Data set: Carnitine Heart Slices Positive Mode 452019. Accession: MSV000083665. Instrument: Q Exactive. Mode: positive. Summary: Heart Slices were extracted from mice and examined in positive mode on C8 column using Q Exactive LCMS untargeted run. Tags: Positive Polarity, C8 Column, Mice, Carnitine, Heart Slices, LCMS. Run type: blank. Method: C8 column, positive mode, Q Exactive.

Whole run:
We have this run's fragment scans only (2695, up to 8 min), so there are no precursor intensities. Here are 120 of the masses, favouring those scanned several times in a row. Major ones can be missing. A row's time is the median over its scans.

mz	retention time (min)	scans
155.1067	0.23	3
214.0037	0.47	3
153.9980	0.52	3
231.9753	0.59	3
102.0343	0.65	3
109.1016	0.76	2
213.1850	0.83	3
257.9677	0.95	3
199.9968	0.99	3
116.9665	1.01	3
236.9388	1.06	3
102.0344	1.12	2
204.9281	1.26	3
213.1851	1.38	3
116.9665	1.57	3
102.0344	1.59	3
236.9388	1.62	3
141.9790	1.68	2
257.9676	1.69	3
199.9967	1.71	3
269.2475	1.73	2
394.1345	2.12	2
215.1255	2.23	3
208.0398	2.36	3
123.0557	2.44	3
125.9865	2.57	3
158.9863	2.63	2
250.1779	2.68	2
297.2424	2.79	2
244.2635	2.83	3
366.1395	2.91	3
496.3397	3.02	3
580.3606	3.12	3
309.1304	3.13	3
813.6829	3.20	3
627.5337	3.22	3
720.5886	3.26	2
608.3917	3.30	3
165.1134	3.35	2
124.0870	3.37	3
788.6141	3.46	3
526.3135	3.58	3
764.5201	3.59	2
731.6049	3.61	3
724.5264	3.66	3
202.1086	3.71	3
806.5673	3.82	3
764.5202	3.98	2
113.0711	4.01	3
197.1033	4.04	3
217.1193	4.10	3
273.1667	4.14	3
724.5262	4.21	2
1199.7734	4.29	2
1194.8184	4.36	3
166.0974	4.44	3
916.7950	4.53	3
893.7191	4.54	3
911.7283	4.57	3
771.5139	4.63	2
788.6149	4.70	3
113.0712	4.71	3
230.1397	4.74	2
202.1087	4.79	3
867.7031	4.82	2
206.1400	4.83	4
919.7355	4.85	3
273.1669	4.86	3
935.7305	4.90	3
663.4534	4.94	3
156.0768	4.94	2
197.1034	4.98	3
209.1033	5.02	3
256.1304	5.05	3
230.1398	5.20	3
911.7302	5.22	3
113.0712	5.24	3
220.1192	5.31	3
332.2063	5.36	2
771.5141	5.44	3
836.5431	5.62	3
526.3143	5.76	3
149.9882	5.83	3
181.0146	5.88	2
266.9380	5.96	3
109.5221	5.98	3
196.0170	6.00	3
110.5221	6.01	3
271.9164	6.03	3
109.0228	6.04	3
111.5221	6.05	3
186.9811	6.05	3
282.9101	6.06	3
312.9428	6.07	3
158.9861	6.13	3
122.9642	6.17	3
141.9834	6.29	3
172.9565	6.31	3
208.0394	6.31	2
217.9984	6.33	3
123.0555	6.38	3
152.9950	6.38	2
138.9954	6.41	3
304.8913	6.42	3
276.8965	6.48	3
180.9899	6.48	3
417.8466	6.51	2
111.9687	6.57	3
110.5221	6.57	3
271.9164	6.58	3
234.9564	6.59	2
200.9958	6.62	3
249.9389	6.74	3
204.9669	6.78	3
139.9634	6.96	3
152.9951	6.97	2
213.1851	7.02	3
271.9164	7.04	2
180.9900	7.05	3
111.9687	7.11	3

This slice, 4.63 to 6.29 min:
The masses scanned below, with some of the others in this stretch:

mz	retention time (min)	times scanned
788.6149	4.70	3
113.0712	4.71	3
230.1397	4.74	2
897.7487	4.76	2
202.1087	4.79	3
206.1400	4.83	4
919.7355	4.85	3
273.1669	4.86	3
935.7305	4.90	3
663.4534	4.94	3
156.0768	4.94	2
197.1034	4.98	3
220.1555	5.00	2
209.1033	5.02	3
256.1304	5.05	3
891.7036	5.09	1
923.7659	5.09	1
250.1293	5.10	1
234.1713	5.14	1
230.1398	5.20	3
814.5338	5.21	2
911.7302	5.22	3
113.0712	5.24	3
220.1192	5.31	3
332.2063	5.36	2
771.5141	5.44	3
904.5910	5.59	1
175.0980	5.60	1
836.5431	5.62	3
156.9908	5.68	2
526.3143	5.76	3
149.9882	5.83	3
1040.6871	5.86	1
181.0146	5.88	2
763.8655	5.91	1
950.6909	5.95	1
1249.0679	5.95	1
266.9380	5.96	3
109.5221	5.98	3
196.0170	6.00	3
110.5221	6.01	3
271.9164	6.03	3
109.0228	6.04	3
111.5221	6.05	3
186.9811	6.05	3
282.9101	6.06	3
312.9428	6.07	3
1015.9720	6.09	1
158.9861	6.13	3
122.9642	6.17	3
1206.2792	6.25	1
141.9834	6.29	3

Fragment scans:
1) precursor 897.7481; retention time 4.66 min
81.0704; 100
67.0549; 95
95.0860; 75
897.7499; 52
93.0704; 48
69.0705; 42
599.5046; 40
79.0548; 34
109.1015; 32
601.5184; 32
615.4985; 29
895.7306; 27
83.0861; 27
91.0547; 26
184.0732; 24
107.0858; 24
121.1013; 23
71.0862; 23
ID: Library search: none. No formula scored well. By mass alone: 121.1013 C9H13+, 109.1015 C8H13+, 107.0858 C8H11+, 95.0860 C7H11+, 93.0704 C7H9+, 91.0547 C7H7+, 83.0861 C6H11+, 81.0704 C6H9+, 79.0548 C6H7+, 71.0862 C5H11+, 69.0705 C5H9+, 67.0549 C5H7+. Commonly read as 91.0547 (benzyl or tropylium), though other structures fit.

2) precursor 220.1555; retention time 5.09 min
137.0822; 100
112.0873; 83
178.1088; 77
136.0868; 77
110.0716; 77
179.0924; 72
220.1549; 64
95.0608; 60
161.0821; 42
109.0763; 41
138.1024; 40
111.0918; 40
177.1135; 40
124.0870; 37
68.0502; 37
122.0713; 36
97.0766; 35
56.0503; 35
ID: Best ion formula, uncertain: C11H18N5+.
Assigned peaks:
- 56.0503 C3H6N+
- 68.0502 C4H6N+
- 95.0608 C5H7N2+
- 97.0766 C5H9N2+
- 109.0763 C6H9N2+
- 110.0716 C5H8N3+
- 111.0918 C6H11N2+
- 112.0873 C5H10N3+
- 122.0713 C6H8N3+
- 124.0870 C6H10N3+
- 136.0868 C7H10N3+
- 137.0822 C6H9N4+
- 138.1024 C7H12N3+
- 161.0821 C8H9N4+
- 178.1088 C8H12N5+
- 220.1549 C11H18N5+ (precursor)

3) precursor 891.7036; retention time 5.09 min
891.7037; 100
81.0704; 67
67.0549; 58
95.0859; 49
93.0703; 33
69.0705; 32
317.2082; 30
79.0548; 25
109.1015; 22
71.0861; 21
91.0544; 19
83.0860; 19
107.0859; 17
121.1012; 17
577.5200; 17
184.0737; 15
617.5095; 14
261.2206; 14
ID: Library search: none. No formula scored well. By mass alone: 121.1012 C9H13+, 109.1015 C8H13+, 107.0859 C8H11+, 95.0859 C7H11+, 93.0703 C7H9+, 91.0544 C7H7+, 83.0860 C6H11+, 81.0704 C6H9+, 79.0548 C6H7+, 71.0861 C5H11+, 69.0705 C5H9+, 67.0549 C5H7+. Commonly read as 91.0544 (benzyl or tropylium), though other structures fit.

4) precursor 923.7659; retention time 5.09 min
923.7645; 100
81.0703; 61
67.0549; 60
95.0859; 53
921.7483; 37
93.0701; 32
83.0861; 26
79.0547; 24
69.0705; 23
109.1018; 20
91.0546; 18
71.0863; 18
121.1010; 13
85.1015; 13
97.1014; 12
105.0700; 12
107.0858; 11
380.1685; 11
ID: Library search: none. No formula scored well. By mass alone: 121.1010 C9H13+, 109.1018 C8H13+, 107.0858 C8H11+, 105.0700 C8H9+, 97.1014 C7H13+, 95.0859 C7H11+, 93.0701 C7H9+, 91.0546 C7H7+, 85.1015 C6H13+, 83.0861 C6H11+, 81.0703 C6H9+, 79.0547 C6H7+, 71.0863 C5H11+, 69.0705 C5H9+, 67.0549 C5H7+. Commonly read as 91.0546 (benzyl or tropylium), though other structures fit.

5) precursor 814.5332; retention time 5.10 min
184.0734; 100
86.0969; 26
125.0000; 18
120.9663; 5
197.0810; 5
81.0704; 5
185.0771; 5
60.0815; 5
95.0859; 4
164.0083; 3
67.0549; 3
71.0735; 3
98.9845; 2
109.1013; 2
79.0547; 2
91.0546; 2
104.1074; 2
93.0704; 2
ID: Best ion formula, uncertain: C45H78NNaO8P+. Another ion of the same compound would help confirm this.
Assigned peaks:
- 60.0815 C3H10N+
- 81.0704 C6H9+
- 86.0969 C5H12N+
- 197.0810 C10H13O4+

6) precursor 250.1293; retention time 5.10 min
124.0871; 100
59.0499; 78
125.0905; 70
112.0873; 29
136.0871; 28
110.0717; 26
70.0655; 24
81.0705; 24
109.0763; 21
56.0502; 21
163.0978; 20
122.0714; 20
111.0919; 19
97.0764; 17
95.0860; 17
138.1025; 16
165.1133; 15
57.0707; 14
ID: Best ion formula, uncertain: C11H16N5O2+. Another ion of the same compound would help confirm this.
Assigned peaks:
- 56.0502 C3H6N+
- 57.0707 C4H9+
- 59.0499 C3H7O+
- 70.0655 C4H8N+
- 81.0705 C6H9+
- 95.0860 C7H11+
- 97.0764 C5H9N2+
- 109.0763 C6H9N2+
- 110.0717 C5H8N3+
- 111.0919 C6H11N2+
- 112.0873 C5H10N3+
- 122.0714 C6H8N3+
- 124.0871 C6H10N3+
- 136.0871 C7H10N3+
- 138.1025 C7H12N3+
- 163.0978 C8H11N4+
- 165.1133 C8H13N4+

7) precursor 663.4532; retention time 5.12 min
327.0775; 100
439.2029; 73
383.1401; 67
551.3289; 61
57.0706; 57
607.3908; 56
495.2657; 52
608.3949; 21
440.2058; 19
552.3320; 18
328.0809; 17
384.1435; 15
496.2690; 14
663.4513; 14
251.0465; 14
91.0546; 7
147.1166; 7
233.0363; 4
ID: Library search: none. No formula scored well. Neutral losses: C4H8 to 607.3908. By mass alone: 147.1166 C11H15+, 91.0546 C7H7+, 57.0706 C4H9+.

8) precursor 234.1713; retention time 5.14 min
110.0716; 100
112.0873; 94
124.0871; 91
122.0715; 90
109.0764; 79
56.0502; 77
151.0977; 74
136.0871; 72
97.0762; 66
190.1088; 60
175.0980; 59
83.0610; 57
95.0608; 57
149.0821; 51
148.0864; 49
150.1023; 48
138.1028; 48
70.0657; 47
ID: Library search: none. Ranked ion formulas (unconfirmed): C12H20N5+ 0.41. Neutral losses: C3H9N to 175.0980. By mass alone: 138.1028 C7H12N3+, 136.0871 C7H10N3+, 124.0871 C6H10N3+, 122.0715 C6H8N3+, 112.0873 C5H10N3+, 110.0716 C5H8N3+, 109.0764 C6H9N2+, 97.0762 C5H9N2+, 95.0608 C5H7N2+, 83.0610 C4H7N2+, 70.0657 C4H8N+, 56.0502 C3H6N+. Commonly read as 110.0716 (histidine immonium), 70.0657 (proline immonium), though other structures fit.

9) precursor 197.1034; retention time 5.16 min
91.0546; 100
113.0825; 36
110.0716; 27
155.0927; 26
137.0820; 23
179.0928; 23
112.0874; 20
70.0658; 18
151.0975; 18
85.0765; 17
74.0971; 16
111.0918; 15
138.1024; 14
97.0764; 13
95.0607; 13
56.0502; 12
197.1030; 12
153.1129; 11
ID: C8H13N4O2+; most likely C8H12N4O2 as [M+H]+. No structure assigned. A better scan would help confirm this.
Assigned peaks:
- 56.0502 C3H6N+
- 70.0658 C4H8N+
- 85.0765 C4H9N2+
- 95.0607 C5H7N2+
- 97.0764 C5H9N2+
- 110.0716 C5H8N3+
- 111.0918 C6H11N2+
- 112.0874 C5H10N3+
- 113.0825 C4H9N4+
- 137.0820 C6H9N4+
- 138.1024 C7H12N3+
- 151.0975 C7H11N4+
- 155.0927 C6H11N4O+
- 179.0928 C8H11N4O+
- 197.1030 C8H13N4O2+ (precursor)

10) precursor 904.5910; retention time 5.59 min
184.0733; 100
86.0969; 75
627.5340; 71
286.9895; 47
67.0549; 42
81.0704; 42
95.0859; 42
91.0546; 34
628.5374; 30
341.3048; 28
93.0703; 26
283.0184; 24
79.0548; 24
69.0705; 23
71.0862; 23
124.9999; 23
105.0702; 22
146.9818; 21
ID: Best ion formula, uncertain: C47H87NO13P+. A better scan would help confirm this.
Assigned peaks:
- 67.0549 C5H7+
- 69.0705 C5H9+
- 71.0862 C5H11+
- 79.0548 C6H7+
- 81.0704 C6H9+
- 91.0546 C7H7+
- 93.0703 C7H9+
- 95.0859 C7H11+
- 105.0702 C8H9+
- 124.9999 C2H6O4P+
- 184.0733 C5H15NO4P+
- 341.3048 C21H41O3+
- 627.5340 C41H71O4+

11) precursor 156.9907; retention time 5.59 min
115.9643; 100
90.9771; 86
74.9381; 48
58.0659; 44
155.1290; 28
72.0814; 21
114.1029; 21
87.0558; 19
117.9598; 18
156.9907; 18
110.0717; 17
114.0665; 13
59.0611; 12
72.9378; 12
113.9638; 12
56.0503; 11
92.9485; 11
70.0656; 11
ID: Likely inorganic or metal-containing ion. A better scan would help confirm this.

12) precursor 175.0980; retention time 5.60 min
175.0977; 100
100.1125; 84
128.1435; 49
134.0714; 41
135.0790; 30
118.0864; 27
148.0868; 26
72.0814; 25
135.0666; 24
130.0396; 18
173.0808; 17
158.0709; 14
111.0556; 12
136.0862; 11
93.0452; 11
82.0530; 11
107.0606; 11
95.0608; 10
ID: Ion formula C9H11N4+; adduct and structure open. A better scan would help confirm this.

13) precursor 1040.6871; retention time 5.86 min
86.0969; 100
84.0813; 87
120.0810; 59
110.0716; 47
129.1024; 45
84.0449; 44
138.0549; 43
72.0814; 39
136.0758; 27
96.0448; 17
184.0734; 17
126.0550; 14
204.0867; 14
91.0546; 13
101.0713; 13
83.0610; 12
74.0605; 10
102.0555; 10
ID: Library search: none. No formula scored well. By mass alone: 129.1024 C6H13N2O+, 120.0810 C8H10N+, 110.0716 C5H8N3+, 102.0555 C4H8NO2+, 101.0713 C4H9N2O+, 96.0448 C5H6NO+, 91.0546 C7H7+, 86.0969 C5H12N+, 84.0813 C5H10N+, 84.0449 C4H6NO+, 83.0610 C4H7N2+, 74.0605 C3H8NO+, 72.0814 C4H10N+. Commonly read as 120.0810 (phenylalanine immonium), 110.0716 (histidine immonium), 84.0813 (lysine or pipecolate immonium), though other structures fit.

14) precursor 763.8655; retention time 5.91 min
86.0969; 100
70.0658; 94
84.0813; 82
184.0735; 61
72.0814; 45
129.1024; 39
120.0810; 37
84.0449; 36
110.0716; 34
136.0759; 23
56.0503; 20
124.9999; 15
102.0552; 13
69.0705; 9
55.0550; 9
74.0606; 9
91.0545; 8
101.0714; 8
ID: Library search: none. No formula scored well. By mass alone: 136.0759 C8H10NO+, 120.0810 C8H10N+, 110.0716 C5H8N3+, 102.0552 C4H8NO2+, 101.0714 C4H9N2O+, 91.0545 C7H7+, 86.0969 C5H12N+, 84.0813 C5H10N+, 84.0449 C4H6NO+, 74.0606 C3H8NO+, 72.0814 C4H10N+, 70.0658 C4H8N+, 69.0705 C5H9+, 56.0503 C3H6N+, 55.0550 C4H7+. Commonly read as 136.0759 (tyrosine immonium), 120.0810 (phenylalanine immonium), 110.0716 (histidine immonium), though other structures fit.

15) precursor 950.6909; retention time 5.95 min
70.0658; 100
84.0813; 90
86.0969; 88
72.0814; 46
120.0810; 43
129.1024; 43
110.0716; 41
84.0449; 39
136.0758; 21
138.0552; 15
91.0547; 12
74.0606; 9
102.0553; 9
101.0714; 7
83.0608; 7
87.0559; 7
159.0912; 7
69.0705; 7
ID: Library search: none. No formula scored well. By mass alone: 138.0552 C7H8NO2+, 120.0810 C8H10N+, 110.0716 C5H8N3+, 102.0553 C4H8NO2+, 101.0714 C4H9N2O+, 91.0547 C7H7+, 87.0559 C3H7N2O+, 86.0969 C5H12N+, 84.0813 C5H10N+, 84.0449 C4H6NO+, 83.0608 C4H7N2+, 74.0606 C3H8NO+, 72.0814 C4H10N+, 70.0658 C4H8N+, 69.0705 C5H9+. Commonly read as 120.0810 (phenylalanine immonium), 110.0716 (histidine immonium), 84.0813 (lysine or pipecolate immonium), though other structures fit.

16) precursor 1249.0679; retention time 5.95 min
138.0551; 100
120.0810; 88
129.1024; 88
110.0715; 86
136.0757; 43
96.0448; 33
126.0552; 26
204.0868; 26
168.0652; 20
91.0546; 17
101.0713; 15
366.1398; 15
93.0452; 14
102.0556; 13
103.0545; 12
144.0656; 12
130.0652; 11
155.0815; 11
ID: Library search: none. No formula scored well. By mass alone: 144.0656 C6H10NO3+, 130.0652 C9H8N+, 126.0552 C6H8NO2+, 120.0810 C8H10N+, 110.0715 C5H8N3+, 103.0545 C8H7+, 102.0556 C4H8NO2+, 101.0713 C4H9N2O+, 96.0448 C5H6NO+, 93.0452 C5H5N2+, 91.0546 C7H7+. Commonly read as 120.0810 (phenylalanine immonium), 110.0715 (histidine immonium), 91.0546 (benzyl or tropylium), though other structures fit.

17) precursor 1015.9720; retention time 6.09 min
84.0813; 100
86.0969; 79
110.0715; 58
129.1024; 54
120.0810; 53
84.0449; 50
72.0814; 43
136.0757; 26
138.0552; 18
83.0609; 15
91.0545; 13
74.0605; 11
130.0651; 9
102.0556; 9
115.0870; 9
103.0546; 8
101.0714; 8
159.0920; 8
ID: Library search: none. No formula scored well. By mass alone: 159.0920 C10H11N2+, 138.0552 C7H8NO2+, 130.0651 C9H8N+, 120.0810 C8H10N+, 115.0870 C5H11N2O+, 110.0715 C5H8N3+, 103.0546 C8H7+, 102.0556 C4H8NO2+, 101.0714 C4H9N2O+, 91.0545 C7H7+, 86.0969 C5H12N+, 84.0813 C5H10N+, 84.0449 C4H6NO+, 83.0609 C4H7N2+, 74.0605 C3H8NO+, 72.0814 C4H10N+. Commonly read as 120.0810 (phenylalanine immonium), 110.0715 (histidine immonium), 86.0969 (leucine or isoleucine immonium), though other structures fit.

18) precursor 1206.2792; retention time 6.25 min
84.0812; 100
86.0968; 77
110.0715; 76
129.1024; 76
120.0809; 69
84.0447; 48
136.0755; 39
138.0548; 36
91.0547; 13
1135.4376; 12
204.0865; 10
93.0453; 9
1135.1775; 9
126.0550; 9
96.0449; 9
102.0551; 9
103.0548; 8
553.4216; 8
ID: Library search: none. No formula scored well. By mass alone: 129.1024 C6H13N2O+, 120.0809 C8H10N+, 110.0715 C5H8N3+, 103.0548 C8H7+, 102.0551 C4H8NO2+, 96.0449 C5H6NO+, 93.0453 C5H5N2+, 91.0547 C7H7+, 86.0968 C5H12N+, 84.0812 C5H10N+, 84.0447 C4H6NO+. Commonly read as 120.0809 (phenylalanine immonium), 110.0715 (histidine immonium), 86.0968 (leucine or isoleucine immonium), though other structures fit.

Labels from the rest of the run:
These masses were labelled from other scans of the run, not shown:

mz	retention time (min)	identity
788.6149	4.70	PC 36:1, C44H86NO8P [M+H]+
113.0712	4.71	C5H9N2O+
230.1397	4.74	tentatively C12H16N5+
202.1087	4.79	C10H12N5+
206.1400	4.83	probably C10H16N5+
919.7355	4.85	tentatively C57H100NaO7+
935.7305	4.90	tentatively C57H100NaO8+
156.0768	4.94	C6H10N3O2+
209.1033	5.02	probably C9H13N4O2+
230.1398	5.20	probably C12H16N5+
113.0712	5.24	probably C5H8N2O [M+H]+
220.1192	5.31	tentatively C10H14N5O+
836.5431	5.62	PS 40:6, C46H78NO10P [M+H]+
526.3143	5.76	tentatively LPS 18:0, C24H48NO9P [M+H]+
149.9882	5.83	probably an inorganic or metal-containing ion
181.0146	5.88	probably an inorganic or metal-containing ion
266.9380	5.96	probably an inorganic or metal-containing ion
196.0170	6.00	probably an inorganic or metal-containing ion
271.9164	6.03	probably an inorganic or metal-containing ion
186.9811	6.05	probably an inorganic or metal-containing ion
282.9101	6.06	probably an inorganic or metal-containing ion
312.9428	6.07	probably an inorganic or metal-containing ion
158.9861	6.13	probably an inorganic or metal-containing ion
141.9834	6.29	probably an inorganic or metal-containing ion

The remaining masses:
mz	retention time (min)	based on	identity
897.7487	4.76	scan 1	unknown
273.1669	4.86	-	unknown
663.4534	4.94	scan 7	unknown
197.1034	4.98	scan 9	probably C8H12N4O2 [M+H]+
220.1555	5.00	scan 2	tentatively C11H18N5+
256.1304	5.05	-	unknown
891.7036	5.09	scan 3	unknown
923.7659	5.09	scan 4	unknown
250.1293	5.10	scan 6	tentatively C11H16N5O2+
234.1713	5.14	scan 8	unknown
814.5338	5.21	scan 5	tentatively C45H78NNaO8P+
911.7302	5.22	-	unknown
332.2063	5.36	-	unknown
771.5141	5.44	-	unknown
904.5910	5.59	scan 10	tentatively C47H87NO13P+
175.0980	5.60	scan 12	probably C9H11N4+
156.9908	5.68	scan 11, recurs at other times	probably an inorganic or metal-containing ion (perhaps background, or a peak's tail)
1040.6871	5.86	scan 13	unknown
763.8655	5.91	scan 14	unknown
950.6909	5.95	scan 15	unknown
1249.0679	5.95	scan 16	unknown
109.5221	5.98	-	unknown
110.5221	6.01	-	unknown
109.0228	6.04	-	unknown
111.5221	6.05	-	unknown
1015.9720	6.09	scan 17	unknown
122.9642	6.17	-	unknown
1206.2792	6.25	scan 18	unknown